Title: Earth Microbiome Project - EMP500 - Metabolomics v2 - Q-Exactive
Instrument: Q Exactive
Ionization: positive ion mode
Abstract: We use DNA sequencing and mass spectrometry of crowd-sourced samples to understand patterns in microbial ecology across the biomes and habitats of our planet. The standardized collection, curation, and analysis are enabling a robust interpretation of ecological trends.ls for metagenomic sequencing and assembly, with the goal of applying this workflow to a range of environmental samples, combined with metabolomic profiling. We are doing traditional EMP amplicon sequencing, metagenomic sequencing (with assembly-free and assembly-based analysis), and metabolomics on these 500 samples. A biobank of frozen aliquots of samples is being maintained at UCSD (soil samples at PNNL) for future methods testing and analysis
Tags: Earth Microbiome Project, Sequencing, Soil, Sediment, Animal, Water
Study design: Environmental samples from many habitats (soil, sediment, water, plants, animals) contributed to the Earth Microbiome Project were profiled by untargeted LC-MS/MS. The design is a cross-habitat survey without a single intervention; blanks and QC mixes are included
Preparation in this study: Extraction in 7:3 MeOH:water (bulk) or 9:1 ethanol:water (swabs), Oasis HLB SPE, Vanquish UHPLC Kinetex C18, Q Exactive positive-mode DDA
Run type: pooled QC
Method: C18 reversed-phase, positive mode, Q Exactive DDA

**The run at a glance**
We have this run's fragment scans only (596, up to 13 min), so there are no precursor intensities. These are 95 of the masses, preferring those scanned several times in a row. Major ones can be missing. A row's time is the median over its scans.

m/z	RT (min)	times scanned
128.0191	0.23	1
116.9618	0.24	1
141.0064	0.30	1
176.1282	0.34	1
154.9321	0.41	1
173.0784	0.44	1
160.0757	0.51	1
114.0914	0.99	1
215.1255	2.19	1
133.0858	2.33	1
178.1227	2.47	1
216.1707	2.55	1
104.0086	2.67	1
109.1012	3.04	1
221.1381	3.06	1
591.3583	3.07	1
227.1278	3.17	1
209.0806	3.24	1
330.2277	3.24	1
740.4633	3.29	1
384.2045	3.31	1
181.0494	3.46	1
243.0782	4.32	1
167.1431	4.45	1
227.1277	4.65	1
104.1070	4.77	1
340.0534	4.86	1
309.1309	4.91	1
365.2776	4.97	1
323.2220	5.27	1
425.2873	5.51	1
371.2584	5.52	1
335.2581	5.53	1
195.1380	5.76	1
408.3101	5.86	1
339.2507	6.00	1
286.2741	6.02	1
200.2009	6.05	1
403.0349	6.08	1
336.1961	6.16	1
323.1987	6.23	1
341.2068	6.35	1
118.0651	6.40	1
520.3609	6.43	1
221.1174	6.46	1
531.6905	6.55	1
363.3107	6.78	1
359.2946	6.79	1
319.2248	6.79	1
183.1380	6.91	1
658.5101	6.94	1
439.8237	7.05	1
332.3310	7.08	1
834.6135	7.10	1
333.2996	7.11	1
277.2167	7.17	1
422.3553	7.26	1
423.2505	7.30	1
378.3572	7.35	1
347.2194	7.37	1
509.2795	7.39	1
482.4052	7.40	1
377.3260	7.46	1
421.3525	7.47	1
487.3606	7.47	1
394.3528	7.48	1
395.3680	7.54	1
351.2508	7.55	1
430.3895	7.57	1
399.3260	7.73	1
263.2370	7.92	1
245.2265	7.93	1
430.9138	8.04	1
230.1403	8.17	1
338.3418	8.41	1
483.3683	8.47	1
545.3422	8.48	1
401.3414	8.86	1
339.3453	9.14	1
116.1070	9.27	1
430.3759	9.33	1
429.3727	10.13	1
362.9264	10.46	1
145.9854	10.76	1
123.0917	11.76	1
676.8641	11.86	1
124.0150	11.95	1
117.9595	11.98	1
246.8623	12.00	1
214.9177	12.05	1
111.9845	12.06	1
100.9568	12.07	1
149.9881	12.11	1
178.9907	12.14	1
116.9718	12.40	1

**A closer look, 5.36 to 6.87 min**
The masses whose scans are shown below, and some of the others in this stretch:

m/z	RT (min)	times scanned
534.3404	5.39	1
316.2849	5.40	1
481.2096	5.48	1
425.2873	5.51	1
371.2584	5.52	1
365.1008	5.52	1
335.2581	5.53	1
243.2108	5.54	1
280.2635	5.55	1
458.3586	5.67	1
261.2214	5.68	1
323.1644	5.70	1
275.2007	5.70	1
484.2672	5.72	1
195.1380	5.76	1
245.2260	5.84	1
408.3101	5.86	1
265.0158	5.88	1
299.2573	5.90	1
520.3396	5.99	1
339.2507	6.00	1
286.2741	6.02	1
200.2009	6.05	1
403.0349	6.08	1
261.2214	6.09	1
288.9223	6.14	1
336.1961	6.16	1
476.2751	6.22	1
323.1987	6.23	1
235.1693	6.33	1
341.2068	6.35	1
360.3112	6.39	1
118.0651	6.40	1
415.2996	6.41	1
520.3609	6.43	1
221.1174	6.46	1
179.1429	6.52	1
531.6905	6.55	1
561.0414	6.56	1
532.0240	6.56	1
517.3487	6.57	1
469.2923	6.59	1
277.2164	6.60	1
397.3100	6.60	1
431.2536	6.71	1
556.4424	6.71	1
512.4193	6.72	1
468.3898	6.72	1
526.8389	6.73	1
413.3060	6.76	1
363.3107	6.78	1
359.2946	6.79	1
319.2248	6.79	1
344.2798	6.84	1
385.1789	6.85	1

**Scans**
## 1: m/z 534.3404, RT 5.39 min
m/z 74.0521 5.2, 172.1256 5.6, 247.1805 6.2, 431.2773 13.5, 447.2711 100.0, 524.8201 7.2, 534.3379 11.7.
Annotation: Ion formula probably C28H49NNaO7+. Another ion of the same compound would help confirm this. Estimated probability 0.52.
Peak assignments: m/z 431.2773 C24H40NaO5+ (C4H9NO2 lost); m/z 447.2711 C24H40NaO6+ (C4H9NO lost); m/z 534.3379 precursor

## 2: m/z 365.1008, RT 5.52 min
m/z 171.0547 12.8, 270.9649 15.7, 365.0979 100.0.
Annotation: Ion formula probably C19H18NaO6+. A better scan would help confirm this.

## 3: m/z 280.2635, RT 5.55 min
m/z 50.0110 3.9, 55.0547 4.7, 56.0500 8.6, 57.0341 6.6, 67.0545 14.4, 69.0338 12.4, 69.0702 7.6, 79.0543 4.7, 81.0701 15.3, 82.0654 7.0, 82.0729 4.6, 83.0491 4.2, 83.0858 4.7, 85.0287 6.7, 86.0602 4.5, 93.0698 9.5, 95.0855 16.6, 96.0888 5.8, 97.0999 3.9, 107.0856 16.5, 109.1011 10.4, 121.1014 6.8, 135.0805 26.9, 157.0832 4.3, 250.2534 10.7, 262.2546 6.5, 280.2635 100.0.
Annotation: Ion formula C18H34NO+; adduct and structure open. Estimated probability 0.99.
Peak assignments: m/z 55.0547 C4H7+; m/z 56.0500 C3H6N+; m/z 57.0341 C3H5O+; m/z 67.0545 C5H7+; m/z 69.0338 C4H5O+; m/z 69.0702 C5H9+; m/z 79.0543 C6H7+; m/z 81.0701 C6H9+ (C12H25NO lost); m/z 82.0654 C5H8N+ (C13H26O lost); m/z 83.0491 C5H7O+ (C13H27N lost); m/z 83.0858 C6H11+ (C12H23NO lost); m/z 86.0602 C4H8NO+ (C14H26 lost); m/z 93.0698 C7H9+ (C11H25NO lost); m/z 95.0855 C7H11+ (C11H23NO lost); m/z 107.0856 C8H11+ (C10H23NO lost); m/z 109.1011 C8H13+ (C10H21NO lost); m/z 121.1014 C9H13+ (C9H21NO lost); m/z 135.0805 C9H11O+; m/z 250.2534 C17H32N+ (CH2O lost); m/z 280.2635 precursor

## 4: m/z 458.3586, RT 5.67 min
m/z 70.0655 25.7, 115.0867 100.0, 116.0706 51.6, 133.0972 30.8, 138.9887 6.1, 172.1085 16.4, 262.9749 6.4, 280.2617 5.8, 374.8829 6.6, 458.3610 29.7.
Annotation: C24H48N3O5+; most likely C24H47N3O5 as [M+H]+. No structure assigned. Estimated probability 0.99.
Ranked candidates for C24H47N3O5 [M+H]+: CCCCCCCCCCCCCCC(O)CC(=O)NCC(=O)NC(CCCN)C(=O)O (in silico) (0.21); none of these (0.79)
Peak assignments: m/z 70.0655 C4H8N+; m/z 115.0867 C5H11N2O+; m/z 116.0706 C5H10NO2+; m/z 133.0972 C5H13N2O2+; m/z 172.1085 C7H14N3O2+; m/z 458.3610 precursor

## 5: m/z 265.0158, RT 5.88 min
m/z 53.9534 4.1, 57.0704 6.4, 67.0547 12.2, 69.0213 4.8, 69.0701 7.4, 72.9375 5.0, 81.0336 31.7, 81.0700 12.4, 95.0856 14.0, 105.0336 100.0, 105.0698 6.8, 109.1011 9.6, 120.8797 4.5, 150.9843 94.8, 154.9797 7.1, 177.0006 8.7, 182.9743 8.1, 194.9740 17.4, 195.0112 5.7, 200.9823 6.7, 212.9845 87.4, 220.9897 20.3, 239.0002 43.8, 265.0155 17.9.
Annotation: Probably not a sample metabolite as such: iron adduct ion, FeC11H13O4+. Estimated probability 0.84.

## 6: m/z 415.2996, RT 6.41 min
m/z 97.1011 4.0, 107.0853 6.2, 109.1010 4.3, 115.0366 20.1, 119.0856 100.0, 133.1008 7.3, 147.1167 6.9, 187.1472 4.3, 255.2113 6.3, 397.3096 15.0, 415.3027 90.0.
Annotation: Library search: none. Ranked ion formulas (unconfirmed): C30H39O+, score 0.80. Under C30H39O+: fragments: 255.2113 C19H27+, 187.1472 C14H19+, 147.1167 C11H15+, 133.1008 C10H13+, 119.0856 C9H11+, 109.1010 C8H13+, 107.0853 C8H11+, 97.1011 C7H13+.

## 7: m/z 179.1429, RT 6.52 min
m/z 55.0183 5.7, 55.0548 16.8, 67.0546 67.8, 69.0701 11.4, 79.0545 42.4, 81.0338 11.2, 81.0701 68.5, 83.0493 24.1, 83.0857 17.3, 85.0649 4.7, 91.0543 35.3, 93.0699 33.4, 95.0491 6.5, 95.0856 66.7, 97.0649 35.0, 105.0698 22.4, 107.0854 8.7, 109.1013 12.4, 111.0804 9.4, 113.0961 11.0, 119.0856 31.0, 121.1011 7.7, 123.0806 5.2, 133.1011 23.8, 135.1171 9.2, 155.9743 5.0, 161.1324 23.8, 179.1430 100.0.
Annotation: Ion formula C12H19O+; adduct and structure open. Estimated probability 1.00.
Peak assignments: m/z 55.0183 C3H3O+ (C9H16 lost); m/z 55.0548 C4H7+ (C8H12O lost); m/z 67.0546 C5H7+ (C7H12O lost); m/z 69.0701 C5H9+ (C7H10O lost); m/z 79.0545 C6H7+ (C6H12O lost); m/z 81.0338 C5H5O+ (C7H14 lost); m/z 81.0701 C6H9+ (C6H10O lost); m/z 83.0493 C5H7O+ (C7H12 lost); m/z 83.0857 C6H11+ (C6H8O lost); m/z 85.0649 C5H9O+ (C7H10 lost); m/z 91.0543 C7H7+ (C5H12O lost); m/z 93.0699 C7H9+ (C5H10O lost); m/z 95.0491 C6H7O+ (C6H12 lost); m/z 95.0856 C7H11+ (C5H8O lost); m/z 97.0649 C6H9O+ (C6H10 lost); m/z 105.0698 C8H9+ (C4H10O lost); m/z 107.0854 C8H11+ (C4H8O lost); m/z 109.1013 C8H13+ (C4H6O lost); m/z 111.0804 C7H11O+ (C5H8 lost); m/z 113.0961 C7H13O+ (C5H6 lost); m/z 119.0856 C9H11+ (C3H8O lost); m/z 121.1011 C9H13+ (C3H6O lost); m/z 123.0806 C8H11O+ (C4H8 lost); m/z 133.1011 C10H13+ (C2H6O lost); m/z 135.1171 C10H15+ (C2H4O lost); m/z 161.1324 C12H17+ (H2O lost); m/z 179.1430 precursor

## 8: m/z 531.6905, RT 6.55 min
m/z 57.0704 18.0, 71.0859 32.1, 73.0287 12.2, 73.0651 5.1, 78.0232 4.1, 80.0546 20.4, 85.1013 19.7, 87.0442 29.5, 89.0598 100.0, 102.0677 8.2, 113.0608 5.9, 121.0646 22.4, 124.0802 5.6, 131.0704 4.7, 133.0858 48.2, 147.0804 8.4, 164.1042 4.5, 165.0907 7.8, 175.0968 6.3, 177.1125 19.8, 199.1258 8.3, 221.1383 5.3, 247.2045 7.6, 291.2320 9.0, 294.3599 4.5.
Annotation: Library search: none. No formula scored well. By mass alone: 133.0858 C6H13O3+, 121.0646 C8H9O+, 89.0598 C4H9O2+, 87.0442 C4H7O2+, 85.1013 C6H13+, 73.0651 C4H9O+, 73.0287 C3H5O2+, 71.0859 C5H11+, 57.0704 C4H9+. Often a marker: 133.0858 (polyethylene glycol unit), 89.0598 (polyethylene glycol unit); isomers are possible.

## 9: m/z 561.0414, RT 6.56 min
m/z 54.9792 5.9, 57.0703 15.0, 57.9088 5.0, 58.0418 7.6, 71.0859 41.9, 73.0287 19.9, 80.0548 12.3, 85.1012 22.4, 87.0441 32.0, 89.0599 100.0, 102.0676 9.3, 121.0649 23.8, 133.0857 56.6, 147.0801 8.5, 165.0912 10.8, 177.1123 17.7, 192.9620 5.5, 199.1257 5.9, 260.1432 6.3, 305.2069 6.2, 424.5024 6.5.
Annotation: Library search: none. No formula scored well. By mass alone: 165.0912 C10H13O2+, 133.0857 C6H13O3+, 121.0649 C8H9O+, 89.0599 C4H9O2+, 87.0441 C4H7O2+, 85.1012 C6H13+, 73.0287 C3H5O2+, 71.0859 C5H11+, 57.0703 C4H9+. Often a marker: 133.0857 (polyethylene glycol unit), 89.0599 (polyethylene glycol unit); isomers are possible.

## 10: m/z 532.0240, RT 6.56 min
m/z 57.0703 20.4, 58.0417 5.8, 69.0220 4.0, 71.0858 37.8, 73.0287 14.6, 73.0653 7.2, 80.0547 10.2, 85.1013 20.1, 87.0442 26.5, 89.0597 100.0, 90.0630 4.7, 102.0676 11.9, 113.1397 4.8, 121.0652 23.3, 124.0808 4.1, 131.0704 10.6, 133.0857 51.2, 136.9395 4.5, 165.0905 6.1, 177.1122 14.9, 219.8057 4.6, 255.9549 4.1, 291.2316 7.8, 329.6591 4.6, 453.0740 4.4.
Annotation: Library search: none. Ranked ion formulas (unconfirmed): C15H18NO18S+, score 0.19. By mass alone: 133.0857 C6H13O3+, 131.0704 C6H11O3+, 121.0652 C8H9O+, 89.0597 C4H9O2+, 87.0442 C4H7O2+, 85.1013 C6H13+, 73.0653 C4H9O+, 73.0287 C3H5O2+, 71.0858 C5H11+, 57.0703 C4H9+. Often a marker: 133.0857 (polyethylene glycol unit), 89.0597 (polyethylene glycol unit); isomers are possible.

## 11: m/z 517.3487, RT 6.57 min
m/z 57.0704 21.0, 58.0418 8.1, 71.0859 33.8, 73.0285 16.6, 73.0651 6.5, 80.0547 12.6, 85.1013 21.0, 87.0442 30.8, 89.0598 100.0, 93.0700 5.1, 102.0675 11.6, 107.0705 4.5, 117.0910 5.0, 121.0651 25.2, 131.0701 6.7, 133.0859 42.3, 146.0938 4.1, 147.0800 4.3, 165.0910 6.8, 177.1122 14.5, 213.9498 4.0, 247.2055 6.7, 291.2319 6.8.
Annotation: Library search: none. No formula scored well. By mass alone: 165.0910 C10H13O2+, 133.0859 C6H13O3+, 131.0701 C6H11O3+, 121.0651 C8H9O+, 117.0910 C6H13O2+, 93.0700 C7H9+, 89.0598 C4H9O2+, 87.0442 C4H7O2+, 85.1013 C6H13+, 73.0651 C4H9O+, 73.0285 C3H5O2+, 71.0859 C5H11+, 57.0704 C4H9+. Often a marker: 133.0859 (polyethylene glycol unit), 89.0598 (polyethylene glycol unit); isomers are possible.

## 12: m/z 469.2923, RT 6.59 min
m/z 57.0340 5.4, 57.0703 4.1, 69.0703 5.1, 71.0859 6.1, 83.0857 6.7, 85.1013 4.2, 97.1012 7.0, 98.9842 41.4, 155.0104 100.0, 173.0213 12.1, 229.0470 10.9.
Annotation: Lipid LPG O-16:1 (C22H45O8P, [M+H]+); chains and positions are not fixed. Estimated probability 0.92.
Peak assignments: m/z 57.0340 C3H5O+; m/z 57.0703 C4H9+; m/z 69.0703 C5H9+; m/z 71.0859 C5H11+; m/z 83.0857 C6H11+; m/z 85.1013 C6H13+; m/z 97.1012 C7H13+; m/z 98.9842 H4O4P+; m/z 155.0104 C3H8O5P+; m/z 173.0213 C3H10O6P+; m/z 229.0470 C6H14O7P+

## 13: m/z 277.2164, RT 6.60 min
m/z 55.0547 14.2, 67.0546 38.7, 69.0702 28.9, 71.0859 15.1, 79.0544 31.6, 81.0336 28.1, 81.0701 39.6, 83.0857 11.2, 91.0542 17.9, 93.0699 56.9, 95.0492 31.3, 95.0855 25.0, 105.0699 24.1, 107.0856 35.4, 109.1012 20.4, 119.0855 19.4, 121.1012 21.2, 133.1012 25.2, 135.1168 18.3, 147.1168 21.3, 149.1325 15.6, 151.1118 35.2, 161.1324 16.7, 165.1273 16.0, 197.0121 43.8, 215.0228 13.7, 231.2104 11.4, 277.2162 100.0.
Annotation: Ion formula C18H29O2+; adduct and structure open. Estimated probability 1.00.
Peak assignments: m/z 55.0547 C4H7+; m/z 67.0546 C5H7+; m/z 69.0702 C5H9+; m/z 71.0859 C5H11+; m/z 79.0544 C6H7+ (C12H22O2 lost); m/z 81.0336 C5H5O+ (C13H24O lost); m/z 81.0701 C6H9+ (C12H20O2 lost); m/z 83.0857 C6H11+ (C12H18O2 lost); m/z 91.0542 C7H7+ (C11H22O2 lost); m/z 93.0699 C7H9+ (C11H20O2 lost); m/z 95.0492 C6H7O+ (C12H22O lost); m/z 95.0855 C7H11+ (C11H18O2 lost); m/z 105.0699 C8H9+ (C10H20O2 lost); m/z 107.0856 C8H11+ (C10H18O2 lost); m/z 109.1012 C8H13+ (C10H16O2 lost); m/z 119.0855 C9H11+ (C9H18O2 lost); m/z 121.1012 C9H13+ (C9H16O2 lost); m/z 133.1012 C10H13+ (C8H16O2 lost); m/z 135.1168 C10H15+ (C8H14O2 lost); m/z 147.1168 C11H15+ (C7H14O2 lost); m/z 149.1325 C11H17+ (C7H12O2 lost); m/z 151.1118 C10H15O+ (C8H14O lost); m/z 161.1324 C12H17+ (C6H12O2 lost); m/z 165.1273 C11H17O+ (C7H12O lost); m/z 231.2104 C17H27+ (CH2O2 lost); m/z 277.2162 precursor

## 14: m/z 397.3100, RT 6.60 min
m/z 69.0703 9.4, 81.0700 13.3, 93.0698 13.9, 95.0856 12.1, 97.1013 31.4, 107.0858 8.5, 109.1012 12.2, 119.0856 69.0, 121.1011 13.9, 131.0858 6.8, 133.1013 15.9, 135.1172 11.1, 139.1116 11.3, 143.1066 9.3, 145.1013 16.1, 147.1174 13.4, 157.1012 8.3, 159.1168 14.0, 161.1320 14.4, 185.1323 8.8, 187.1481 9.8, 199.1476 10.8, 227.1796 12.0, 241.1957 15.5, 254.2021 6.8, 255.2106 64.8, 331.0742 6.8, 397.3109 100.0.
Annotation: Ion formula C27H41O2+; adduct and structure open. Estimated probability 1.00.
Peak assignments: m/z 69.0703 C5H9+; m/z 81.0700 C6H9+; m/z 93.0698 C7H9+; m/z 95.0856 C7H11+; m/z 97.1013 C7H13+; m/z 107.0858 C8H11+; m/z 109.1012 C8H13+; m/z 119.0856 C9H11+; m/z 121.1011 C9H13+; m/z 131.0858 C10H11+; m/z 133.1013 C10H13+; m/z 135.1172 C10H15+; m/z 139.1116 C9H15O+; m/z 143.1066 C8H15O2+; m/z 145.1013 C11H13+; m/z 147.1174 C11H15+; m/z 157.1012 C12H13+; m/z 159.1168 C12H15+; m/z 161.1320 C12H17+; m/z 185.1323 C14H17+; m/z 187.1481 C14H19+; m/z 199.1476 C15H19+ (C12H22O2 lost); m/z 227.1796 C17H23+ (C10H18O2 lost); m/z 241.1957 C18H25+ (C9H16O2 lost); m/z 255.2106 C19H27+ (C8H14O2 lost); m/z 397.3109 precursor

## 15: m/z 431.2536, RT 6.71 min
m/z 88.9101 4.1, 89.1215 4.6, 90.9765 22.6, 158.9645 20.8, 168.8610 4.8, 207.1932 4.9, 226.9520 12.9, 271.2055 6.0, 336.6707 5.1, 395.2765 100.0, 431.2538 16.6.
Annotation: Ion formula C20H41NaO6P+; adduct and structure open. A better scan would help confirm this. Some main peaks are unassigned, so the spectrum may be mixed.

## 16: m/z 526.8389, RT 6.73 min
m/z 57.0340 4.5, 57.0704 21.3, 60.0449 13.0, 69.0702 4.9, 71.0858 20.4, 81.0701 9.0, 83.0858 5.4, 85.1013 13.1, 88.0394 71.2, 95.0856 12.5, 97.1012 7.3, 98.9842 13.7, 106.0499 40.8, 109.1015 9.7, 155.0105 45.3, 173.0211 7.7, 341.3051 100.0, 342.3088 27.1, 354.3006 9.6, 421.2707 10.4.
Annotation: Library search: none. No formula scored well. By mass alone: 109.1015 C8H13+, 106.0499 C3H8NO3+, 97.1012 C7H13+, 95.0856 C7H11+, 88.0394 C3H6NO2+, 85.1013 C6H13+, 83.0858 C6H11+, 81.0701 C6H9+, 71.0858 C5H11+, 60.0449 C2H6NO+.

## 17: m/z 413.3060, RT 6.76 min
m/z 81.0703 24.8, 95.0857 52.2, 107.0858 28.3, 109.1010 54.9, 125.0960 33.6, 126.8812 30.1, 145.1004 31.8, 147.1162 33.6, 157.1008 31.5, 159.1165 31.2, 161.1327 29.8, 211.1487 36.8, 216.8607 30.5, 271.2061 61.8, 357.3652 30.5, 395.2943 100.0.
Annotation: Ion formula probably C27H41O3+. Estimated probability 0.71.
Peak assignments: m/z 81.0703 C6H9+; m/z 95.0857 C7H11+; m/z 107.0858 C8H11+; m/z 109.1010 C8H13+; m/z 125.0960 C8H13O+; m/z 145.1004 C11H13+; m/z 147.1162 C11H15+; m/z 157.1008 C12H13+; m/z 159.1165 C12H15+; m/z 161.1327 C12H17+; m/z 211.1487 C16H19+; m/z 271.2061 C19H27O+ (C8H14O2 lost); m/z 395.2943 C27H39O2+ (H2O lost)

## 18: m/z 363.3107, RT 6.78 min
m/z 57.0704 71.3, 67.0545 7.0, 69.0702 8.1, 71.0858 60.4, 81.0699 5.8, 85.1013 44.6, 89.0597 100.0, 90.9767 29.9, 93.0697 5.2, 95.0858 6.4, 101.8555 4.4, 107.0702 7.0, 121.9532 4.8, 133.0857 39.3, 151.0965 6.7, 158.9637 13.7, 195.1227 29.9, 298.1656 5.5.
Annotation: Level 3: C20H42O5 | [M+H]+ | 3,6,9,12-Tetraoxatetracosan-1-ol or isomer | C(COCCCCCCCCCCCC)OCCOCCOCCO Branching and double-bond position are not determined by this spectrum.
Peak assignments: m/z 57.0704 C4H9+; m/z 69.0702 C5H9+; m/z 71.0858 C5H11+; m/z 85.1013 C6H13+; m/z 107.0702 C4H11O3+; m/z 151.0965 C6H15O4+; m/z 195.1227 C8H19O5+ (C12H24 lost)

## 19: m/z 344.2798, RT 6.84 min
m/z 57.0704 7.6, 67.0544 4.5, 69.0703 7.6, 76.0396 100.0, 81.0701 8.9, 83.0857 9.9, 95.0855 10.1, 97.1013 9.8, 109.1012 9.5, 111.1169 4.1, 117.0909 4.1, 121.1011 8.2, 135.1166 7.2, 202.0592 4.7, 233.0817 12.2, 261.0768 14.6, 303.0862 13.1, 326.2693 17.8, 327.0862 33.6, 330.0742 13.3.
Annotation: Ion formula C19H38NO4+; adduct and structure open. Estimated probability 1.00.
Peak assignments: m/z 57.0704 C4H9+; m/z 67.0544 C5H7+; m/z 69.0703 C5H9+; m/z 76.0396 C2H6NO2+; m/z 81.0701 C6H9+; m/z 83.0857 C6H11+; m/z 95.0855 C7H11+; m/z 97.1013 C7H13+; m/z 109.1012 C8H13+; m/z 111.1169 C8H15+; m/z 117.0909 C6H13O2+; m/z 121.1011 C9H13+; m/z 135.1166 C10H15+; m/z 326.2693 C19H36NO3+ (H2O lost)

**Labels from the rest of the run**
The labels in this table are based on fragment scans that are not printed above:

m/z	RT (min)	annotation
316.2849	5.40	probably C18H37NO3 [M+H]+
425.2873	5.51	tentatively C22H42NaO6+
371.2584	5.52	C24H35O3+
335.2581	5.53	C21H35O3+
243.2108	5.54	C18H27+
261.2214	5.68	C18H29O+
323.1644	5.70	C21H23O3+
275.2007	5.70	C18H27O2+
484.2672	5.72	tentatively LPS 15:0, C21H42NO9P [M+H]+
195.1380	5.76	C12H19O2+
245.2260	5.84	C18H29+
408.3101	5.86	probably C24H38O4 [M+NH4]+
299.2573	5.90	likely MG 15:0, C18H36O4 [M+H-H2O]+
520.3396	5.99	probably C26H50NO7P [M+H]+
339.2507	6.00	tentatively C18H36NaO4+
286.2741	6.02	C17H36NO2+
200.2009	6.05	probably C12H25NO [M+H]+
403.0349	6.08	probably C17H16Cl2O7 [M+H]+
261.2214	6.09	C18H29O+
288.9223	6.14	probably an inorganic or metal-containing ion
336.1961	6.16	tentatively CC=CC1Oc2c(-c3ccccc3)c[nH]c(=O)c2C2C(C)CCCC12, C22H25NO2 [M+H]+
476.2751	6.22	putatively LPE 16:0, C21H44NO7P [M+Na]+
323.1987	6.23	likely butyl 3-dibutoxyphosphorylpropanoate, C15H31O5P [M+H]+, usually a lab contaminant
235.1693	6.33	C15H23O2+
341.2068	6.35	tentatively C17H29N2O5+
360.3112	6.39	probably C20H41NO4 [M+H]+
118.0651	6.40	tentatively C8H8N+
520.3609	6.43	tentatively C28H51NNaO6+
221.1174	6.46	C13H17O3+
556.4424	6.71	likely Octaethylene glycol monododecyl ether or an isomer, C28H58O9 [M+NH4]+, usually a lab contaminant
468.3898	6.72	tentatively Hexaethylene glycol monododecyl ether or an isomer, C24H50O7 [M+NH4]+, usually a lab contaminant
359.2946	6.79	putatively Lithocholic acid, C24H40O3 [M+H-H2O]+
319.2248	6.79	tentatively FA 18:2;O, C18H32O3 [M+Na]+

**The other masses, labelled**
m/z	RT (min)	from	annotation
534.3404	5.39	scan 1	tentatively C28H49NNaO7+
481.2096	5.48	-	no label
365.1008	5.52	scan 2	tentatively C19H18NaO6+
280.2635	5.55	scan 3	C18H34NO+
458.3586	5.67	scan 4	probably C24H47N3O5 [M+H]+
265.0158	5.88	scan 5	probably an iron adduct ion
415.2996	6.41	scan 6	no label
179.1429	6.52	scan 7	C12H19O+
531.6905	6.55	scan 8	no label
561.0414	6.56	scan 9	no label
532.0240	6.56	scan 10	no label
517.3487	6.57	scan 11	no label
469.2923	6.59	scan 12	LPG O-16:1, C22H45O8P [M+H]+
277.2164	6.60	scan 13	C18H29O2+
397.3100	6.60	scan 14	C27H41O2+
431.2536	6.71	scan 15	probably C20H41NaO6P+ (the spectrum may be mixed)
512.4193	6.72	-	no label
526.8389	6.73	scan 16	no label
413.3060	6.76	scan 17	tentatively C27H41O3+
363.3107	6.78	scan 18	tentatively 3,6,9,12-Tetraoxatetracosan-1-ol or an isomer, C20H42O5 [M+H]+, usually a lab contaminant
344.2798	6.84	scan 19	C19H38NO4+
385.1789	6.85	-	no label